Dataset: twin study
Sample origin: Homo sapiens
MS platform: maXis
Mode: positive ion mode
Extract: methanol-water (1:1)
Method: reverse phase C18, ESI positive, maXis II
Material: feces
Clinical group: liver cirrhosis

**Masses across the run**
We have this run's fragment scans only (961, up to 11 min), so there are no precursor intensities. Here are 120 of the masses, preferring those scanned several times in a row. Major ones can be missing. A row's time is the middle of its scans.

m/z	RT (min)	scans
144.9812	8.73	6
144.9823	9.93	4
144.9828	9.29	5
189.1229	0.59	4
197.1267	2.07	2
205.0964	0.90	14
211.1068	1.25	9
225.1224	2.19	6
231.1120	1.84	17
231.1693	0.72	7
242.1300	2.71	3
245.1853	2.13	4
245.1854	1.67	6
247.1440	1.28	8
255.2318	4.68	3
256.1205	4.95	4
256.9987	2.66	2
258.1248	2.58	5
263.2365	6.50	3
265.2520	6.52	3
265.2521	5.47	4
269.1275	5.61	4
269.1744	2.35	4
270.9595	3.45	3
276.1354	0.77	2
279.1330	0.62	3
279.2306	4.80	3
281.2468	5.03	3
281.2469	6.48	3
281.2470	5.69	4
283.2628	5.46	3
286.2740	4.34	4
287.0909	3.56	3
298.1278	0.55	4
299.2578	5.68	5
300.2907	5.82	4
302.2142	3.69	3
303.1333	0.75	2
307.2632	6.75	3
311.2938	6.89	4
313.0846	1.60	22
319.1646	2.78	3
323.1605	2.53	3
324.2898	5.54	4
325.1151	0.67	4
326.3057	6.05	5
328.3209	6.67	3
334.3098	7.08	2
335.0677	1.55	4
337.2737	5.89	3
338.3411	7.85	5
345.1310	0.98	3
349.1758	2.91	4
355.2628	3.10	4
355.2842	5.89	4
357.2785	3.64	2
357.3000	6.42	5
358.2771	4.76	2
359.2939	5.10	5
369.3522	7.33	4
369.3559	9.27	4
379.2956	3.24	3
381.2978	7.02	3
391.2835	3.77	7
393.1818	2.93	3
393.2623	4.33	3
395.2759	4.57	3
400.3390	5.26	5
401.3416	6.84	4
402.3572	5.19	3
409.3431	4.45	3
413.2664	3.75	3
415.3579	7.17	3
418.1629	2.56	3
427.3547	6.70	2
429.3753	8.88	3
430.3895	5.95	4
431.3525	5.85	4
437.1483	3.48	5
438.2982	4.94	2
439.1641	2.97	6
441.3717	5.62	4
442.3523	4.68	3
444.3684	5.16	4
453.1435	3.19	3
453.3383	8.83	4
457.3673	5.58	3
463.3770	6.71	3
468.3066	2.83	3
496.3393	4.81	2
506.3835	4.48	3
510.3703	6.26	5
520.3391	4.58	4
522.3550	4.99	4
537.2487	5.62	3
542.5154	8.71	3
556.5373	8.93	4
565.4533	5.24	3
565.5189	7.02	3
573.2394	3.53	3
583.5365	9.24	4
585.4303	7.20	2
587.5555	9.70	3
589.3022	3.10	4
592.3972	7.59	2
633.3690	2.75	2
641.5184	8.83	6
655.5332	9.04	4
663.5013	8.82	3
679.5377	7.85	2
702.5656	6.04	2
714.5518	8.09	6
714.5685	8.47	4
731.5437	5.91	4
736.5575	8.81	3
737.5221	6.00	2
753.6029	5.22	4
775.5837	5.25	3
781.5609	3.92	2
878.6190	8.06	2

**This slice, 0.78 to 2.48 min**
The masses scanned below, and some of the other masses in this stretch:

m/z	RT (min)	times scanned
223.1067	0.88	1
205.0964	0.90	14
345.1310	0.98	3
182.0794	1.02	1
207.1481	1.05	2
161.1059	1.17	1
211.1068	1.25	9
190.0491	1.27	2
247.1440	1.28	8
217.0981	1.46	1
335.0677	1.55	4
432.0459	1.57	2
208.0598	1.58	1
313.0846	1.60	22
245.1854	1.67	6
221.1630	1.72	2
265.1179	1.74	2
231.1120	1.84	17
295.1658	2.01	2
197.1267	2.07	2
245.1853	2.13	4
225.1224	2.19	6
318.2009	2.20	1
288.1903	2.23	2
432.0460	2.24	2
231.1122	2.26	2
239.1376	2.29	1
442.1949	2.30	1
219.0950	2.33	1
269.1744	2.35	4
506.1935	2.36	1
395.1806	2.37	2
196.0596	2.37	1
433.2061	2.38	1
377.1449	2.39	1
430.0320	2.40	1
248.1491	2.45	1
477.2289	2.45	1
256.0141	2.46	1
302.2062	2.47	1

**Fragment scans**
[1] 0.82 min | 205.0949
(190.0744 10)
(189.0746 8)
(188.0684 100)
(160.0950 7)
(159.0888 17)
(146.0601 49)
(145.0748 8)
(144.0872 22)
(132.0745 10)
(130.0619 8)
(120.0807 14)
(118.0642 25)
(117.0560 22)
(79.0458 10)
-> Mass differences fit NH3 to 188.0684, CH2O2 to 159.0888. Low-mass fragments fit 145.0748 C9H9N2+, 118.0642 C8H8N+. No formula scored well. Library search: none.

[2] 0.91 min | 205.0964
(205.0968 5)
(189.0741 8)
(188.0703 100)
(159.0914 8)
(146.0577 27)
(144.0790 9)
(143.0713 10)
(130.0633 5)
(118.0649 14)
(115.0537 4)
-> Likely Tryptophan, NC(Cc1c[nH]c2ccccc12)C(=O)O (C11H12N2O2, [M+H]+). (p = 0.83). Likely class: Indoles and derivatives.
Candidates for C11H12N2O2 [M+H]+, with the chance of each: Tryptophan, NC(Cc1c[nH]c2ccccc12)C(=O)O: 0.83; none of these: 0.17
Peaks: 115.0537 C9H7+ (C2H6N2O2 lost); 118.0649 C8H8N+ (*c1c[nH]c2ccccc12); 130.0633 C9H8N+ indolylmethyl (quinolinium); 144.0790 C10H10N+ (CH3NO2 lost); 159.0914 C10H11N2+ tryptophan immonium; 188.0703 C11H10NO2+ (NH3 lost); 205.0968 C11H13N2O2+ (precursor)

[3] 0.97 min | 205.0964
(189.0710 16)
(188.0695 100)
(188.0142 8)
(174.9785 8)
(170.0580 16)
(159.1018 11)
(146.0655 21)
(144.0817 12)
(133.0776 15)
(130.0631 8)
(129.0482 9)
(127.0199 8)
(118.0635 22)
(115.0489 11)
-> Ion C11H13N2O2+, likely [M+H]+ of C11H12N2O2; structure open. (p = 0.81).
Peaks: 115.0489 C4H7N2O2+ (C7H6 lost); 118.0635 C8H8N+ (C3H5NO2 lost); 170.0580 C11H8NO+ (H2O + NH3 lost); 188.0695 C11H10NO2+ (NH3 lost)

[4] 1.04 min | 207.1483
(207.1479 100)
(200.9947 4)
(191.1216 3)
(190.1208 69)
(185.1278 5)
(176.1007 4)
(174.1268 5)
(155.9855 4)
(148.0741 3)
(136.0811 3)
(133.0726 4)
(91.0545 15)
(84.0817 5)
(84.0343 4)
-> Ion C12H19N2O+, likely [M+H]+ of C12H18N2O; structure open. A better scan would help confirm this. (p = 0.81).
Peaks: 91.0545 C7H7+; 148.0741 C9H10NO+ (C3H9N lost); 190.1208 C12H16NO+ (NH3 lost); 207.1479 C12H19N2O+ (precursor)

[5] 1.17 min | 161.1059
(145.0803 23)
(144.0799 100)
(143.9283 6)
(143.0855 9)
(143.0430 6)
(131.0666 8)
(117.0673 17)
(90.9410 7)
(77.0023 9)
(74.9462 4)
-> Mass differences fit NH3 to 144.0799. Low-mass fragments fit 144.0799 C10H10N+. No formula scored well. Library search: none.

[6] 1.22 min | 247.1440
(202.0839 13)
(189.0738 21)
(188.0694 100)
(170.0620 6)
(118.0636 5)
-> The ion is C14H19N2O2+. A better scan would help confirm this. (p = 0.98).
Peaks: 118.0636 C8H8N+; 188.0694 C11H10NO2+ (C3H9N lost)

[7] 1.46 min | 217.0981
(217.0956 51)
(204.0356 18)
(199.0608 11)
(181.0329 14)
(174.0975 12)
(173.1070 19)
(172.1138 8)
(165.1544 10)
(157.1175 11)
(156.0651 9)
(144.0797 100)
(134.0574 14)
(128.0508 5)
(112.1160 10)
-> Mass differences fit CO2 to 173.1070. Low-mass fragments fit 144.0797 C10H10N+. No formula scored well. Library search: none.

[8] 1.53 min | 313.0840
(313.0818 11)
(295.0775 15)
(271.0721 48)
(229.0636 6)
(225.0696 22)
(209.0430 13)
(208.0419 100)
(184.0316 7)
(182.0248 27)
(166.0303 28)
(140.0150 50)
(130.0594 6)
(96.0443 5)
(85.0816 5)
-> Likely Acetaminophen mercapturate, CC(=O)Nc1ccc(O)c(SCC(NC(C)=O)C(=O)O)c1 (C13H16N2O5S, [M+H]+). (p = 0.71). Likely class: Carboxylic acids and derivatives.
Candidates for C13H16N2O5S [M+H]+, with the chance of each: Acetaminophen mercapturate, CC(=O)Nc1ccc(O)c(SCC(NC(C)=O)C(=O)O)c1: 0.71; none of these: 0.29
Peaks: 96.0443 C5H6NO+; 140.0150 C6H6NOS+; 166.0303 C8H8NOS+; 208.0419 C10H10NO2S+; 229.0636 C9H13N2O3S+ (C4H4O2 lost); 271.0721 C11H15N2O4S+ (C2H2O lost); 313.0818 C13H17N2O5S+ (precursor)

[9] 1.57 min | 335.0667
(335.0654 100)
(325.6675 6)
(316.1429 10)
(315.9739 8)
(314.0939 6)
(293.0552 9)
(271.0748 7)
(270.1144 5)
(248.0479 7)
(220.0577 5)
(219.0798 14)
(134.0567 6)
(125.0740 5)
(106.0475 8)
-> Comes out with scan 8, and together they fit one molecule, C13H16N2O5S, as [M+H]+ there and [M+Na]+ here. So this ion is probably C13H16N2NaO5S+.

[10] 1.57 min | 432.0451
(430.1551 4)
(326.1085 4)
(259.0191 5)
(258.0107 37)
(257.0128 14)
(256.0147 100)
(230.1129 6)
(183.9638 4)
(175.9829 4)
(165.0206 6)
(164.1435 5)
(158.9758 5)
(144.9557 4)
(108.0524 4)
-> Ion formula probably C15H16Cl2N5O6+. (p = 0.59).
Candidates, with the chance of each: Nc1nnc(-c2cccc(Cl)c2Cl)c(NC2OC(C(=O)O)C(O)C(O)C2O)n1 as [M+H]+: 0.07; Nc1nc(N)[n+](C2OC(C(=O)O)C(O)C(O)C2O)nc1-c1cccc(Cl)c1Cl as [M]+: 0.04; none of these: 0.89
Peaks: 158.9758 C7H5Cl2+; 165.0206 C8H6ClN2+; 183.9638 C3H3ClNO6+; 326.1085 C12H16N5O6+

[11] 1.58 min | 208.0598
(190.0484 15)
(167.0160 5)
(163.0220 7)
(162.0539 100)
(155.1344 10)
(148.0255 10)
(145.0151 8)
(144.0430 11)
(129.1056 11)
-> Ion C10H10NO4+, likely [M+H]+ of C10H9NO4; structure open. (p = 0.96).
Candidates for C10H9NO4 [M+H]+, with the chance of each: 2-(6-hydroxy-2-oxo-1,3-dihydroindol-3-yl)acetic acid, O=C(O)CC1C(=O)Nc2cc(O)ccc21: 0.08; 2-(5-hydroxy-2-oxo-1,3-dihydroindol-3-yl)acetic acid, O=C(O)CC1C(=O)Nc2ccc(O)cc21 (in silico): 0.03; none of these: 0.89
Peaks: 144.0430 C9H6NO+ (CH2O2 + H2O lost); 162.0539 C9H8NO2+ (CH2O2 lost); 190.0484 C10H8NO3+ (H2O lost)

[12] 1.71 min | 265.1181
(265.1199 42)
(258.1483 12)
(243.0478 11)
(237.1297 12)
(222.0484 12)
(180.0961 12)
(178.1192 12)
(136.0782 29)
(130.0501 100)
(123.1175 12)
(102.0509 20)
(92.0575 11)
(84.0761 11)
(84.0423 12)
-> The ion is C13H17N2O4+.

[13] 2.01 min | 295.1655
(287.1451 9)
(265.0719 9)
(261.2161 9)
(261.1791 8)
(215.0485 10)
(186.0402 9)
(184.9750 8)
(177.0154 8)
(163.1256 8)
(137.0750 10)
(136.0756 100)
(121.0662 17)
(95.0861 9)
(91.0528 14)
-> Ion formula probably C15H23N2O4+. (p = 0.67). Likely class: Carboxylic acids and derivatives.
Peaks: 91.0528 C7H7+; 136.0756 C8H10NO+

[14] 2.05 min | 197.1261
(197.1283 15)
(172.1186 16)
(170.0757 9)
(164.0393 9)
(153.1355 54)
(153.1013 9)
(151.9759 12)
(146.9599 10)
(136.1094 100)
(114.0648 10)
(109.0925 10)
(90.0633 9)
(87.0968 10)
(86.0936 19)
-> Mass differences fit CO2 to 153.1355. Low-mass fragments fit 153.1013 C8H13N2O+. No formula scored well. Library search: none.

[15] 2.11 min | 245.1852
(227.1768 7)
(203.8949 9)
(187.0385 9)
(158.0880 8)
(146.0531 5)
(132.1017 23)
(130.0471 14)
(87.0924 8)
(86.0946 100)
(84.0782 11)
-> The ion is C12H25N2O3+. A better scan would help confirm this. Much of the strong signal is not assigned to this ion.

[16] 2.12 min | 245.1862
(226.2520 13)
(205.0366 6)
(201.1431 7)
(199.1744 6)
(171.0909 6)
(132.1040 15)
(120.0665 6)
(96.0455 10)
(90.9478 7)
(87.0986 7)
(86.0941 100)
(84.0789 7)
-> The ion is C12H25N2O3+. A better scan would help confirm this. Much of the strong signal is not assigned to this ion.

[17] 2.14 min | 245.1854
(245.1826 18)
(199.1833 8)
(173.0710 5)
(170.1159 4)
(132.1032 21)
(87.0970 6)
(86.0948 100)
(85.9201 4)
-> The ion is C12H25N2O3+. A better scan would help confirm this. Much of the strong signal is not assigned to this ion.

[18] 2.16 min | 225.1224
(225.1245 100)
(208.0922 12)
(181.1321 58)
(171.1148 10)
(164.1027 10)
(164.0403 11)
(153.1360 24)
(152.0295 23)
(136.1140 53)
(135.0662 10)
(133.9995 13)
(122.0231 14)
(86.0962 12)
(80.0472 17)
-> Mass differences fit CO2 to 181.1321. Low-mass fragments fit 86.0962 C5H12N+. Commonly read as 86.0962 (leucine or isoleucine immonium), though other structures fit. No formula scored well. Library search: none.

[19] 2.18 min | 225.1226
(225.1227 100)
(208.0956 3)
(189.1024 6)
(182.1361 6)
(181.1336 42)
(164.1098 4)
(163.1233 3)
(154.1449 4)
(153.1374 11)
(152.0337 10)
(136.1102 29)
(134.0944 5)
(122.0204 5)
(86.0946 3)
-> The ion is C11H17N2O3+. A better scan would help confirm this.

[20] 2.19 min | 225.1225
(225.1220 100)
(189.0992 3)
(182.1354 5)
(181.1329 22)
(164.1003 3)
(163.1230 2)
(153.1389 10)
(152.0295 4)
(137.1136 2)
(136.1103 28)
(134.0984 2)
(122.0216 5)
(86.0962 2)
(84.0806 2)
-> Ion C11H17N2O3+, likely [M+H]+ of C11H16N2O3; structure open. A better scan would help confirm this. (p = 0.76).
Peaks: 84.0806 C5H10N+; 86.0962 C5H12N+; 136.1103 C9H14N+ (C2H3NO3 lost); 181.1329 C10H17N2O+ (CO2 lost); 225.1220 C11H17N2O3+ (precursor)

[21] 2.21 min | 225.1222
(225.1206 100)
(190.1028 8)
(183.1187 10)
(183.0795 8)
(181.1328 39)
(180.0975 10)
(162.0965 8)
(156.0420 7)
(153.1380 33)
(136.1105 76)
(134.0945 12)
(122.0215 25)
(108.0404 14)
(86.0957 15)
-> Ion C11H17N2O3+, likely [M+H]+ of C11H16N2O3; structure open. A better scan would help confirm this. (p = 0.76).
Peaks: 86.0957 C5H12N+; 136.1105 C9H14N+ (C2H3NO3 lost); 153.1380 C9H17N2+ (C2O3 lost); 181.1328 C10H17N2O+ (CO2 lost); 225.1206 C11H17N2O3+ (precursor)

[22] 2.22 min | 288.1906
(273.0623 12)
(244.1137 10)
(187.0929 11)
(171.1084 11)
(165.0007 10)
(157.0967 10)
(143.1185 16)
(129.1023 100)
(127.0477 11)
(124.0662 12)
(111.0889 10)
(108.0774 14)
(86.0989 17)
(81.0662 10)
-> Ion formula probably C13H26N3O4+. A better scan would help confirm this.

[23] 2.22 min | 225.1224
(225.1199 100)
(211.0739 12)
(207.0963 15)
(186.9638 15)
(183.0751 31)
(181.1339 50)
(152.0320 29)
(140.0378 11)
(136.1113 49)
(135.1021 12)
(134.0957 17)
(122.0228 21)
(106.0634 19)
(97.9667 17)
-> Mass differences fit C3H6 to 183.0751. Low-mass fragments fit 136.1113 C9H14N+, 134.0957 C9H12N+. No formula scored well. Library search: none.

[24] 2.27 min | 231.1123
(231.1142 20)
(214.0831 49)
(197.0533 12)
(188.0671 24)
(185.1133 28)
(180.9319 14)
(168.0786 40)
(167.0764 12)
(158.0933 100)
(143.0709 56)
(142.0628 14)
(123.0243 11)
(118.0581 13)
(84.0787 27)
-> The ion is C13H15N2O2+. A better scan would help confirm this. Much of the strong signal is not assigned to this ion.

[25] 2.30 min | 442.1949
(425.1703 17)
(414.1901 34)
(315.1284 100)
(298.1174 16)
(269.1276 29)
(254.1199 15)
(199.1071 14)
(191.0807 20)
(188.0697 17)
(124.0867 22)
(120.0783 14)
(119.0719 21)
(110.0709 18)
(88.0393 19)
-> Low-mass fragments fit 110.0709 C5H8N3+, 88.0393 C3H6NO2+. Commonly read as 110.0709 (histidine immonium), though other structures fit. No formula scored well. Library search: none.

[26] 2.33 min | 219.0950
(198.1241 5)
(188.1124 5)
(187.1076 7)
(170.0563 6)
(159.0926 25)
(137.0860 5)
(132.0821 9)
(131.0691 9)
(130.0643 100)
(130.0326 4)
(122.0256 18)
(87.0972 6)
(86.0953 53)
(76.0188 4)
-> Low-mass fragments fit 130.0643 C9H8N+, 86.0953 C5H12N+. Commonly read as 130.0643 (indole methylene), 86.0953 (leucine or isoleucine immonium), though other structures fit. Tentative formulas, best first: C12H15N2S+, score 0.09. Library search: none.

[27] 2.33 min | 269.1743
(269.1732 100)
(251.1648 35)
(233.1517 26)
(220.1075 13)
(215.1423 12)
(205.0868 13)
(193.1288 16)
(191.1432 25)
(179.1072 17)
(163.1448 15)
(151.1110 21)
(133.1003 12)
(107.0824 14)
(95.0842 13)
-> Ion formula probably C15H25O4+.

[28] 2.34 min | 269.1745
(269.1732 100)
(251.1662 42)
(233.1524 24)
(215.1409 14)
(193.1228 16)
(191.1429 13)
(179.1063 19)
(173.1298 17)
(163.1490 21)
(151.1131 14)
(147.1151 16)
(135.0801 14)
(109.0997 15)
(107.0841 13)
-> Mass differences fit 2 H2O to 233.1524, 3 H2O to 215.1409. Low-mass fragments fit 135.0801 C9H11O+. No formula scored well. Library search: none.

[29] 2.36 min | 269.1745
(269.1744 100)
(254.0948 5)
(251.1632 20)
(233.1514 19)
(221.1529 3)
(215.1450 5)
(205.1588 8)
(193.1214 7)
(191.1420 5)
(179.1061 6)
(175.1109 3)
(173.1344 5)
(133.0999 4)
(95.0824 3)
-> Ion C15H25O4+, likely [M+H]+ of C15H24O4; structure open. (p = 0.85).
Candidates for C15H24O4 [M+H]+, with the chance of each: Deoxydihydro-artemisinin, CC1CCC2C(C)C(O)OC3OC4(C)CCC1C32O4: 0.10; CC1CCC2C(C)COC3OC4(C)CCC1C32OO4: 0.03; none of these: 0.87
Peaks: 133.0999 C10H13+; 175.1109 C12H15O+; 179.1061 C11H15O2+ (C4H10O2 lost); 191.1420 C13H19O+ (C2H6O3 lost); 193.1214 C12H17O2+ (C3H8O2 lost); 221.1529 C14H21O2+ (CH4O2 lost); 233.1514 C15H21O2+ (2 H2O lost); 251.1632 C15H23O3+ (H2O lost); 269.1744 C15H25O4+ (precursor)

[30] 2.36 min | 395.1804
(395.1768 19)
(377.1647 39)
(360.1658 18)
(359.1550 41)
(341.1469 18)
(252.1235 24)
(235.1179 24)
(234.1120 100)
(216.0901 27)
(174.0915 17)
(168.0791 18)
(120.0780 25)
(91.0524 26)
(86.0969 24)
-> Mass differences fit 3 H2O to 341.1469. No formula scored well. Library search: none.

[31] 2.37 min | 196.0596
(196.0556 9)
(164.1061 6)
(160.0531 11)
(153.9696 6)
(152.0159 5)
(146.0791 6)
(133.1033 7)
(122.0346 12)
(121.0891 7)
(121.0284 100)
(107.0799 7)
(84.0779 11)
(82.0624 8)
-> The ion is C9H10NO4+. A better scan would help confirm this. (p = 0.94).
Peaks: 121.0284 C7H5O2+ (C2H5NO2 lost)

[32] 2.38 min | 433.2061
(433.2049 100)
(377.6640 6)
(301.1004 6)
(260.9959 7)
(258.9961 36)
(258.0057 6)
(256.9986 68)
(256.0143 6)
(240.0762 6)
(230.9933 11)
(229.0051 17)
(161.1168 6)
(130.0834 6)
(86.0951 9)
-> Low-mass fragments fit 161.1168 C8H17O3+. No formula scored well. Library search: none.

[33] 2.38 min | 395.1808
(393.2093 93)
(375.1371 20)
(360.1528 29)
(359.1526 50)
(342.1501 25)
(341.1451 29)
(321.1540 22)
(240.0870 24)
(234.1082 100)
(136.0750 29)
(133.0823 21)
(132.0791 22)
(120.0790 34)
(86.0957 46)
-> Low-mass fragments fit 136.0750 C8H10NO+, 86.0957 C5H12N+. Commonly read as 136.0750 (tyrosine immonium), 86.0957 (leucine or isoleucine immonium), though other structures fit. No formula scored well. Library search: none.

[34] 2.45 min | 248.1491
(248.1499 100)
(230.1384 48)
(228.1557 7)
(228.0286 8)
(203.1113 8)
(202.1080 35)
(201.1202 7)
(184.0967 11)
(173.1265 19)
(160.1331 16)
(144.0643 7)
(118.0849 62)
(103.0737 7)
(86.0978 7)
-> Mass differences fit H2O to 230.1384. Low-mass fragments fit 144.0643 C6H10NO3+, 118.0849 C5H12NO2+. No formula scored well. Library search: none.

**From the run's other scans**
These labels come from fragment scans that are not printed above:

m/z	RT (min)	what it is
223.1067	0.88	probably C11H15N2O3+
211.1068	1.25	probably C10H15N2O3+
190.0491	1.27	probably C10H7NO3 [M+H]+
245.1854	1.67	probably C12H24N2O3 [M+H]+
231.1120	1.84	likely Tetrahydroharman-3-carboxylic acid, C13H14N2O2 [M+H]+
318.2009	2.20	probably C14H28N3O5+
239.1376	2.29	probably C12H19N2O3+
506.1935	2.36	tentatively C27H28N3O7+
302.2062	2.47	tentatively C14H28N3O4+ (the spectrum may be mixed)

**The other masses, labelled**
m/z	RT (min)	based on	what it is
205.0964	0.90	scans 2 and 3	likely Tryptophan, C11H12N2O2 [M+H]+
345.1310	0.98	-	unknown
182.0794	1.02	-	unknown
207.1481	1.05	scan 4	probably C12H18N2O [M+H]+
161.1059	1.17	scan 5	unknown
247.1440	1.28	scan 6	probably C14H19N2O2+
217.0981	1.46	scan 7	unknown
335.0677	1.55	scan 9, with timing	probably [M+Na]+ of the molecule that gives 313.0846 (likely Acetaminophen mercapturate)
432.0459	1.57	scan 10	tentatively C15H16Cl2N5O6+
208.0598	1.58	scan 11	probably C10H9NO4 [M+H]+
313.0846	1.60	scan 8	likely Acetaminophen mercapturate, C13H16N2O5S [M+H]+
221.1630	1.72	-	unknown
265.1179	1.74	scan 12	probably C13H17N2O4+
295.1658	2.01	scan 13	tentatively C15H23N2O4+
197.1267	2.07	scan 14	unknown
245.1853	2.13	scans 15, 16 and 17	probably C12H25N2O3+ (the spectrum may be mixed)
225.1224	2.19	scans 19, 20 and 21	probably C11H16N2O3 [M+H]+
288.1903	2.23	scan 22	tentatively C13H26N3O4+
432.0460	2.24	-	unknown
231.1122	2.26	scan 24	probably C13H15N2O2+ (the spectrum may be mixed)
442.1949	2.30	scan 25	unknown
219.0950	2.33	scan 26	unknown
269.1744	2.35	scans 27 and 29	probably C15H24O4 [M+H]+
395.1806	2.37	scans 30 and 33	unknown
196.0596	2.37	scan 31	probably C9H10NO4+
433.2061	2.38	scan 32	unknown
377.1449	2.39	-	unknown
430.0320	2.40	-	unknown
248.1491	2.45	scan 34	unknown
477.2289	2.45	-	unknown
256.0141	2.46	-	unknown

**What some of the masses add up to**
- At 1.60 min, 2 masses probably come from one molecule, likely Acetaminophen mercapturate (C13H16N2O5S): 313.0846 [M+H]+ and 335.0677 [M+Na]+.